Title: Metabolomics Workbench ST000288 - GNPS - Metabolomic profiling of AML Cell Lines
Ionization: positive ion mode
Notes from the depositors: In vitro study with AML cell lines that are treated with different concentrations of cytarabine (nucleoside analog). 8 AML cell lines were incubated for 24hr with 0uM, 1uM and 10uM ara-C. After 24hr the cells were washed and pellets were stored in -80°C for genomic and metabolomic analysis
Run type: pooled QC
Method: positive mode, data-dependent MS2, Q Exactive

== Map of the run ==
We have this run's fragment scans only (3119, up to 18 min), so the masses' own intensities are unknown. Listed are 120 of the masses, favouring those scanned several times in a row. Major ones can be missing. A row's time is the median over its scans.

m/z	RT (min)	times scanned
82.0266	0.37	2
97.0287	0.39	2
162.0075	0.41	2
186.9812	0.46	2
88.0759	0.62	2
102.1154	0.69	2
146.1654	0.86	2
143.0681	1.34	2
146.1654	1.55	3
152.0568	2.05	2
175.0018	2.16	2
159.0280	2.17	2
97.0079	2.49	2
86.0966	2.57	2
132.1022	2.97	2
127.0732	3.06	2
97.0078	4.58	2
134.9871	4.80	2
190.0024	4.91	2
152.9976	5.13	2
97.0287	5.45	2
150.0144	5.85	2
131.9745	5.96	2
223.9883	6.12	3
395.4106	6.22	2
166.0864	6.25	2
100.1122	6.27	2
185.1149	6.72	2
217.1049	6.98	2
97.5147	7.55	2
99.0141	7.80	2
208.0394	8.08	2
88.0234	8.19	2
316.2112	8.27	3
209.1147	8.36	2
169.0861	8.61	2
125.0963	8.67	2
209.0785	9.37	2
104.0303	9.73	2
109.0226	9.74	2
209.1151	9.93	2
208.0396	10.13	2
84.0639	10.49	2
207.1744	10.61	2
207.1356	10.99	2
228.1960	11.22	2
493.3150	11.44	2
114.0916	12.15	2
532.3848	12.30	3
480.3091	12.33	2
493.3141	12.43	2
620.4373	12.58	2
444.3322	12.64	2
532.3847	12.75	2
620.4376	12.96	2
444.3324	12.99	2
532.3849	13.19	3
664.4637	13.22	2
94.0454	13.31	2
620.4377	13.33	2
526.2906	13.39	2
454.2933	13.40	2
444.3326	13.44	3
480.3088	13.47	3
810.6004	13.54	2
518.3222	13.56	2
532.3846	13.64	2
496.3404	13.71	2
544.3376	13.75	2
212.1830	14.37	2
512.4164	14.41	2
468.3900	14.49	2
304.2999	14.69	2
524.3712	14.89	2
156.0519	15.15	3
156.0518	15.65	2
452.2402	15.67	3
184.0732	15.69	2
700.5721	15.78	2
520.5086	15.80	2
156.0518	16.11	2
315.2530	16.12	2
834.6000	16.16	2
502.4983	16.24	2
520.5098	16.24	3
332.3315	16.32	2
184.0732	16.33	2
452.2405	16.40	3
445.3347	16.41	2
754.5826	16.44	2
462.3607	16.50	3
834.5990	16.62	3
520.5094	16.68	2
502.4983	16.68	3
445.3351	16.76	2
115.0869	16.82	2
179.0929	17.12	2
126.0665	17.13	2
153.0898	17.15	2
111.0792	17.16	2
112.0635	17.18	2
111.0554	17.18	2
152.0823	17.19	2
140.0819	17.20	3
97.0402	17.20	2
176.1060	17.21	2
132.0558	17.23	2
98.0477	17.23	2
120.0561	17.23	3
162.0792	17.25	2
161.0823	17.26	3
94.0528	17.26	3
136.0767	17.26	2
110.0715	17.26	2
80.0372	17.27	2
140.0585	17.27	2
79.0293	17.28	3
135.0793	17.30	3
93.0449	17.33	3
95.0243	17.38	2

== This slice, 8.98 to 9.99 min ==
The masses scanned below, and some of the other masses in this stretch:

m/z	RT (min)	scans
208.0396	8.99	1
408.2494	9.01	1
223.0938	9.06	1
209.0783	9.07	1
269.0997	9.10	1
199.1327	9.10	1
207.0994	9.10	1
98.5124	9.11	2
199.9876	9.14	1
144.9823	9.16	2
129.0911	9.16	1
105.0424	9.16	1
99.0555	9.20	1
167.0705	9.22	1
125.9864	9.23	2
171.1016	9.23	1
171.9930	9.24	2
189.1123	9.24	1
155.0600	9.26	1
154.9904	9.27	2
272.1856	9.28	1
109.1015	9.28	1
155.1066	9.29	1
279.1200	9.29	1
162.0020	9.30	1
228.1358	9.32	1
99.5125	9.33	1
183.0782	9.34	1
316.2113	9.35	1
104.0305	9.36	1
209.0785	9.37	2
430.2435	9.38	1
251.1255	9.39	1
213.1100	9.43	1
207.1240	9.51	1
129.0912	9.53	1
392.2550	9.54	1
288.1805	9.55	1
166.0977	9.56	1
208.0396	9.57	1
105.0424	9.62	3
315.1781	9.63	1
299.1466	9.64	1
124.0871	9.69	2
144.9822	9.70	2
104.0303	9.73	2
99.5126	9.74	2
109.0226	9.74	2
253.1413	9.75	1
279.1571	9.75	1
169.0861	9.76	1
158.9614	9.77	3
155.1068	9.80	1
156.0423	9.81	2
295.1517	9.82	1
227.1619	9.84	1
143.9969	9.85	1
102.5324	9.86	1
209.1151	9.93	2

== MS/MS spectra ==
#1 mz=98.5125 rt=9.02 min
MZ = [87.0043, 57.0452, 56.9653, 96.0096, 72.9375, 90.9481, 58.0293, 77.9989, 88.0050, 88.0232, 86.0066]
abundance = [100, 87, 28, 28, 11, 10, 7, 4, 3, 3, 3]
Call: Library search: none. Formula: undetermined.

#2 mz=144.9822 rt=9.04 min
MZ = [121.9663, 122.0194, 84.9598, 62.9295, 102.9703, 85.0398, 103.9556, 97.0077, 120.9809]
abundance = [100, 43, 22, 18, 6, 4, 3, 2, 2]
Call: Reads as inorganic or metal-containing ion.

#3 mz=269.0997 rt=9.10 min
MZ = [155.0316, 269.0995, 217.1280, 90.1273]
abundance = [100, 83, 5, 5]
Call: Tentative composition C11H18NaO6+.

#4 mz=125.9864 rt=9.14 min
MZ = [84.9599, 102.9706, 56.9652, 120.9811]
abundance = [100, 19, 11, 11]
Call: Probably not a sample metabolite as such: calcium adduct ion, CaC3H4NO2+.

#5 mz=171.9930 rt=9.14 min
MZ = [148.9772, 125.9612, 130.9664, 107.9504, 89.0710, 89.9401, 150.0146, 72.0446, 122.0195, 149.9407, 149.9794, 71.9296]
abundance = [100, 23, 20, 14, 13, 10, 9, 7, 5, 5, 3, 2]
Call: Reads as inorganic or metal-containing ion.

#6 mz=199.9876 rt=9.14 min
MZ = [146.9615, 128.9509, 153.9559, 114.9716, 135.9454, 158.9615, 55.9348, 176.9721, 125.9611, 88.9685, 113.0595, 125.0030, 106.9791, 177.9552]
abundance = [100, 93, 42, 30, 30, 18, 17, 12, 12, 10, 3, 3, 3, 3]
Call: Reads as inorganic or metal-containing ion.

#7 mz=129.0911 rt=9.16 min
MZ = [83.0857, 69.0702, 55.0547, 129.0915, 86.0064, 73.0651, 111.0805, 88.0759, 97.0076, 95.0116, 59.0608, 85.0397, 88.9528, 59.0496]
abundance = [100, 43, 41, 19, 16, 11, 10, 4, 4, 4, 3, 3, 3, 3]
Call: Assigned ions: 83.0857 C6H11+, 69.0702 C5H9+, 55.0547 C4H7+. Ion C7H13O2+, likely [M+H]+ of C7H12O2; structure open. Likely class: Lactones.
Candidates for C7H12O2 [M+H]+, with the chance of each: CCC1CCCC(=O)O1, p=0.04; 4-butan-2-yloxetan-2-one, CCC(C)C1CC(=O)O1, p=0.04; CC1CCC(=O)OC1C, p=0.04; none of these, p=0.88

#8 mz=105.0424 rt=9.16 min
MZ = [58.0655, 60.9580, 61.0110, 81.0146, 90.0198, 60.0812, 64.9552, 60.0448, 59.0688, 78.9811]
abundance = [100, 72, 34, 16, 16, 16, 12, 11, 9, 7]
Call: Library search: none. Formula: undetermined.

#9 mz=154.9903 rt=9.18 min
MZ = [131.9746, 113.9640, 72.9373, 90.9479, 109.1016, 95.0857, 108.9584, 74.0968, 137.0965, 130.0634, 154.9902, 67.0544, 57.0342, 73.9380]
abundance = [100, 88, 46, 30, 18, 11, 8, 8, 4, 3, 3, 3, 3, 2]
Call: Reads as inorganic or metal-containing ion.

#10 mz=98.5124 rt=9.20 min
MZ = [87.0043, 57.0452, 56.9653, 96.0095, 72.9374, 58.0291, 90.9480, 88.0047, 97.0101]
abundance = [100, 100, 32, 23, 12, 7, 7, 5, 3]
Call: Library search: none. Formula: undetermined.

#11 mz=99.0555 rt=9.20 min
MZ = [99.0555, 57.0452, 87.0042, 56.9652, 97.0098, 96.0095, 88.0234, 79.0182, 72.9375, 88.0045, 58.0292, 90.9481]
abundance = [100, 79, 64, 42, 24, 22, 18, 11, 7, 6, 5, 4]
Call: Tentative composition C4H7N2O+. This spectrum alone may not be enough to confirm it.

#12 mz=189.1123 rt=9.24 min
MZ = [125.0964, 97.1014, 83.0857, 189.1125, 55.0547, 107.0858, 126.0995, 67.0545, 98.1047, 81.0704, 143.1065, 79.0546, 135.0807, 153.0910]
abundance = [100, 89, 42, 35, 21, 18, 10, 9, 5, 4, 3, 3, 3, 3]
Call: Peaks explained: 125.0964 C8H13O+, 97.1014 C7H13+, 83.0857 C6H11+, 55.0547 C4H7+. Level 2: Azelaic acid | C9H16O4 | [M+H]+ | O=C(O)CCCCCCCC(=O)O. Belongs to Lipids and lipid-like molecules > Fatty Acyls.

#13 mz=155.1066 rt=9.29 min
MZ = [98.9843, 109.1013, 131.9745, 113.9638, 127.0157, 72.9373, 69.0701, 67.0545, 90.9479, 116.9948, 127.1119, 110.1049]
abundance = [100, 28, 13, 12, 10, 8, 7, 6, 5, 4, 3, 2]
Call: Tentative composition C9H15O2+. This spectrum alone may not be enough to confirm it. Some main peaks are unassigned, so the spectrum may be mixed.

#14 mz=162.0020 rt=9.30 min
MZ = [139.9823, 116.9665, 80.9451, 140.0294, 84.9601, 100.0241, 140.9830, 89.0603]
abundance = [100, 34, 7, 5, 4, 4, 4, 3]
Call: Reads as inorganic or metal-containing ion.

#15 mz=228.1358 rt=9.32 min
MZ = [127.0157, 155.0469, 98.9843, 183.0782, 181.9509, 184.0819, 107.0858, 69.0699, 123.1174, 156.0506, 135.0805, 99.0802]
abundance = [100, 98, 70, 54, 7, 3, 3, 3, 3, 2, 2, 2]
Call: Peaks explained: 155.0469 C4H12O4P+, 127.0157 C2H8O4P+. Ion C8H23NO4P+, likely [M+NH4]+ of C8H19O4P; structure open. Likely class: Organic phosphoric acids and derivatives.
Candidates for C8H19O4P [M+NH4]+, with the chance of each: butyl diethyl phosphate, CCCCOP(=O)(OCC)OCC, p=0.40; diethyl 2-methylpropyl phosphate, CCOP(=O)(OCC)OCC(C)C, p=0.03; none of these, p=0.57

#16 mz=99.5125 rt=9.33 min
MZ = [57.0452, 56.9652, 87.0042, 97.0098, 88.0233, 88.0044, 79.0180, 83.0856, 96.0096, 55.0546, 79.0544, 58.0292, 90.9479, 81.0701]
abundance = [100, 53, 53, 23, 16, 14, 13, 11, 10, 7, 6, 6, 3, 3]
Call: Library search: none. Formula: undetermined.

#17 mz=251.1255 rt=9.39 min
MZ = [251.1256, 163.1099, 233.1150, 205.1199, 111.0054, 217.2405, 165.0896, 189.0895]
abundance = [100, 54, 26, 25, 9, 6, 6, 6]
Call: Assigned product ions: 233.1150 C12H18NaO3+, 205.1199 C11H18NaO2+, 163.1099 C9H16NaO+, 111.0054 C3H4NaO3+. Ion C12H20NaO4+, likely [M+Na]+ of C12H20O4; structure open.

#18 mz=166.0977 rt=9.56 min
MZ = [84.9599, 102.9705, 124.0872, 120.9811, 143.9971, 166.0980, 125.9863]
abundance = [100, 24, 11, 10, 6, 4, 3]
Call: Tentative composition C8H12N3O+. This spectrum alone may not be enough to confirm it. Some main peaks are unassigned, so the spectrum may be mixed.

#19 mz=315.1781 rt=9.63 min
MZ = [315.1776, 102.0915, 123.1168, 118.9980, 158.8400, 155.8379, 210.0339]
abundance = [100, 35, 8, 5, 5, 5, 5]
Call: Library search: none. Formula: undetermined.

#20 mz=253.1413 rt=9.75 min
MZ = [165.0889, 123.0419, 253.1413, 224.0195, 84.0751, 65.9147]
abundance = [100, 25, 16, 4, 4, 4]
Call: Assigned product ions: 165.0889 C8H14NaO2+, 123.0419 C5H8NaO2+. Ion C12H22NaO4+, likely [M+Na]+ of C12H22O4; structure open.
Candidates for C12H22O4 [M+Na]+, with the chance of each: Diisopropyl adipate, CC(C)OC(=O)CCCCC(=O)OC(C)C, p=0.35; Diethyl suberate, CCOC(=O)CCCCCCC(=O)OCC, p=0.05; CC(COC(=O)C(C)C)COC(=O)C(C)C, p=0.04; none of these, p=0.56

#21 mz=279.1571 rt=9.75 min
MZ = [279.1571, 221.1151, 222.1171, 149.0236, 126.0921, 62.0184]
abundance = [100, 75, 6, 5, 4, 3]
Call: Ion C14H24NaO4+, likely [M+Na]+ of C14H24O4; structure open.

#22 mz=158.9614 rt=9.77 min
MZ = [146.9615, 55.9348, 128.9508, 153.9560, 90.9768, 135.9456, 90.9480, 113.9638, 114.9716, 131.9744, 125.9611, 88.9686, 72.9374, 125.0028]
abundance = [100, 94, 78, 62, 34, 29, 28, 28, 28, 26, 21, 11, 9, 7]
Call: Reads as salt cluster ion.

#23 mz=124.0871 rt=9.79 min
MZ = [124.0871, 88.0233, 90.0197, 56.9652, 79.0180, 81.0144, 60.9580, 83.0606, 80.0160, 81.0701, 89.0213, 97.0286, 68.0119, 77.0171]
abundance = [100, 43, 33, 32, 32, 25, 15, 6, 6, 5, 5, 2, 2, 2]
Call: Tentative composition C6H10N3+. This scan alone may not settle the call. Some main peaks are unassigned, so the spectrum may be mixed.

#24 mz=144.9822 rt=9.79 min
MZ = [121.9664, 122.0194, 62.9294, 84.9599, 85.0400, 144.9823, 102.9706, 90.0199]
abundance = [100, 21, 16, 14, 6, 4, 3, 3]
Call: Reads as inorganic or metal-containing ion.

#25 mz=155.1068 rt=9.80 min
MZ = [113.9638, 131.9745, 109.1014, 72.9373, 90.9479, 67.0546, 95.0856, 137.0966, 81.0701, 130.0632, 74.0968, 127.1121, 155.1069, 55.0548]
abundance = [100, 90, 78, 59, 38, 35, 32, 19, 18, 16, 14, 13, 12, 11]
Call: Fragments: 109.1014 C8H13+, 95.0856 C7H11+, 67.0546 C5H7+. Ion C9H15O2+, likely [M+H]+ of C9H14O2; structure open. Some main peaks are unassigned, so the spectrum may be mixed.

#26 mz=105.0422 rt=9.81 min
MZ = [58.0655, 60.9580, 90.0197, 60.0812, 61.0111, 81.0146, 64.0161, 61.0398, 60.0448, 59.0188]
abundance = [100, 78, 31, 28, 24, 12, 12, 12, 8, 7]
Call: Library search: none. Formula: undetermined.

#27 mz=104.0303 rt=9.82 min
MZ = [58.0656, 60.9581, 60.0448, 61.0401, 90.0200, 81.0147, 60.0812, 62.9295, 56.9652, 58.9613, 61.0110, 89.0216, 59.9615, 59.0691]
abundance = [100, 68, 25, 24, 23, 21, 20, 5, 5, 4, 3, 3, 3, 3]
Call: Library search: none. Formula: undetermined.

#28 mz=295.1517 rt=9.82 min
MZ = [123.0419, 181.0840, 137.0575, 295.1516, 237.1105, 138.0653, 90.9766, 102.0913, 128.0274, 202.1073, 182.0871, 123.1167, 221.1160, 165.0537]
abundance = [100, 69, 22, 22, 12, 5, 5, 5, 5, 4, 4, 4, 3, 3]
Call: Peaks explained: 181.0840 C8H14NaO3+, 137.0575 C6H10NaO2+, 123.0419 C5H8NaO2+. Tentative composition C14H24NaO5+.

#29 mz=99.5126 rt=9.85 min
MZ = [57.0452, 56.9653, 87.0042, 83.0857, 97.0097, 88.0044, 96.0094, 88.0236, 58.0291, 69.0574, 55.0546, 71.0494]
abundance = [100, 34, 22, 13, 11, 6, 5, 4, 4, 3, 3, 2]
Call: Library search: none. Formula: undetermined.

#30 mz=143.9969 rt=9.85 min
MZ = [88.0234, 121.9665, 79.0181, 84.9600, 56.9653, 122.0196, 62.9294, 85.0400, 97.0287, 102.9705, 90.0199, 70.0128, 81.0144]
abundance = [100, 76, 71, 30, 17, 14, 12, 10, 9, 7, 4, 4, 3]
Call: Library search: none. Formula: undetermined.

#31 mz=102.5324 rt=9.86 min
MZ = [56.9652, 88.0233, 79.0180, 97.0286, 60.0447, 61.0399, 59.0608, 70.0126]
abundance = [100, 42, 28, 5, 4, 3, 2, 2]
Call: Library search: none. Formula: undetermined.

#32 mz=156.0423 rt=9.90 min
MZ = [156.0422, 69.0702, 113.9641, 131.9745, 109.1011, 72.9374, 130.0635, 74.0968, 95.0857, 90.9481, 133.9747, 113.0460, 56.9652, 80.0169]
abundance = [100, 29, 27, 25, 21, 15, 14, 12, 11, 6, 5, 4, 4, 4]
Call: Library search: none. Formula: undetermined.

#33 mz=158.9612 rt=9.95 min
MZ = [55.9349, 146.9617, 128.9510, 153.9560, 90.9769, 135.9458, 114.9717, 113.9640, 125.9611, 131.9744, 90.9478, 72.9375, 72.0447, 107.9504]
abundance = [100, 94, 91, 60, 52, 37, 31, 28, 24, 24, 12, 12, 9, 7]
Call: Reads as inorganic or metal-containing ion.

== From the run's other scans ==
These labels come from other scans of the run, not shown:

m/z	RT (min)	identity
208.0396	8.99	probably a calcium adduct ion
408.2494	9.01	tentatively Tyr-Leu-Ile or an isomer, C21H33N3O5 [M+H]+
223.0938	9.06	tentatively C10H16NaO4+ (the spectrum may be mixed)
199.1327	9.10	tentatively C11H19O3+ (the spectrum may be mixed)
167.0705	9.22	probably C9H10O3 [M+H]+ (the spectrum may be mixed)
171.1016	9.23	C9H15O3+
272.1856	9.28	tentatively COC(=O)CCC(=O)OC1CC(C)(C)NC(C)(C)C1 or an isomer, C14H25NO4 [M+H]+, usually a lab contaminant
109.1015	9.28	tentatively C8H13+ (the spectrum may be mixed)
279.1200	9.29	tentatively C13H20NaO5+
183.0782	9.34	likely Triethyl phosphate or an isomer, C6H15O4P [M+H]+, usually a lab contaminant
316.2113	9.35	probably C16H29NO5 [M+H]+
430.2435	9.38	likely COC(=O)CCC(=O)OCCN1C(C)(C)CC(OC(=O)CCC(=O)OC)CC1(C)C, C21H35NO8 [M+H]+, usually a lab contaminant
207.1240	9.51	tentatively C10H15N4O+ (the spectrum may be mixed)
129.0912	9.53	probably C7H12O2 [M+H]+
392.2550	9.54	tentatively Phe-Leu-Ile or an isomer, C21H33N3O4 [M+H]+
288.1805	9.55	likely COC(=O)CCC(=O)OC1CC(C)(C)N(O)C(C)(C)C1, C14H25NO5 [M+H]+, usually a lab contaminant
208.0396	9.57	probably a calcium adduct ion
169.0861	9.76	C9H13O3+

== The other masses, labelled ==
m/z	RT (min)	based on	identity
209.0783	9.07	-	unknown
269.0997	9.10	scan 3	tentatively C11H18NaO6+
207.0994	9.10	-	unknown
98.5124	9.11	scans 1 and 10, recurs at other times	unknown (perhaps background, or a peak's tail)
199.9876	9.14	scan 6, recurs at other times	probably an inorganic or metal-containing ion (perhaps background, or a peak's tail)
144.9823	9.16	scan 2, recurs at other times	probably an inorganic or metal-containing ion (perhaps background, or a peak's tail)
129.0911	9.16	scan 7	probably C7H12O2 [M+H]+
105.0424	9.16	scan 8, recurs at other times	unknown (perhaps background, or a peak's tail)
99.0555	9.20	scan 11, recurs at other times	tentatively C4H7N2O+ (perhaps background, or a peak's tail)
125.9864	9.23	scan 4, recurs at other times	probably a calcium adduct ion (perhaps background, or a peak's tail)
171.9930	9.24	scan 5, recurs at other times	probably an inorganic or metal-containing ion (perhaps background, or a peak's tail)
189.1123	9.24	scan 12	putatively Azelaic acid, C9H16O4 [M+H]+
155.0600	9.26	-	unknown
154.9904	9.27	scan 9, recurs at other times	probably an inorganic or metal-containing ion (perhaps background, or a peak's tail)
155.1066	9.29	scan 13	tentatively C9H15O2+ (the spectrum may be mixed)
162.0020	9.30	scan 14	probably an inorganic or metal-containing ion
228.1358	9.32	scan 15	probably C8H19O4P [M+NH4]+
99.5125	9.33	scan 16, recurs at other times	unknown (perhaps background, or a peak's tail)
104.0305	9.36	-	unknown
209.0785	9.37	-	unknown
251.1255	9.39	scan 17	probably C12H20O4 [M+Na]+
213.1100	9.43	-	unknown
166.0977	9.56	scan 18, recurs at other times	tentatively C8H12N3O+ (the spectrum may be mixed) (perhaps background, or a peak's tail)
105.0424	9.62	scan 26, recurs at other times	unknown (perhaps background, or a peak's tail)
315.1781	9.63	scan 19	unknown
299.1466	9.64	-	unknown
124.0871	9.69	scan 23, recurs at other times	tentatively C6H10N3+ (the spectrum may be mixed) (perhaps background, or a peak's tail)
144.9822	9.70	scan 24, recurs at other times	probably an inorganic or metal-containing ion (perhaps background, or a peak's tail)
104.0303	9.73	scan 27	unknown
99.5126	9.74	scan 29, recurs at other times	unknown (perhaps background, or a peak's tail)
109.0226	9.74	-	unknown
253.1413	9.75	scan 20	probably C12H22O4 [M+Na]+
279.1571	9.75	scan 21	probably C14H24O4 [M+Na]+
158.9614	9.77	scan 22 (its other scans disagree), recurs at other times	probably a salt cluster ion (perhaps background, or a peak's tail)
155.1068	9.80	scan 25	probably C9H14O2 [M+H]+ (the spectrum may be mixed)
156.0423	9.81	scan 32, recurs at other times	unknown (perhaps background, or a peak's tail)
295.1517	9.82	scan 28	tentatively C14H24NaO5+
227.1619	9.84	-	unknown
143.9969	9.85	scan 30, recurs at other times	unknown (perhaps background, or a peak's tail)
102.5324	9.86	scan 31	unknown
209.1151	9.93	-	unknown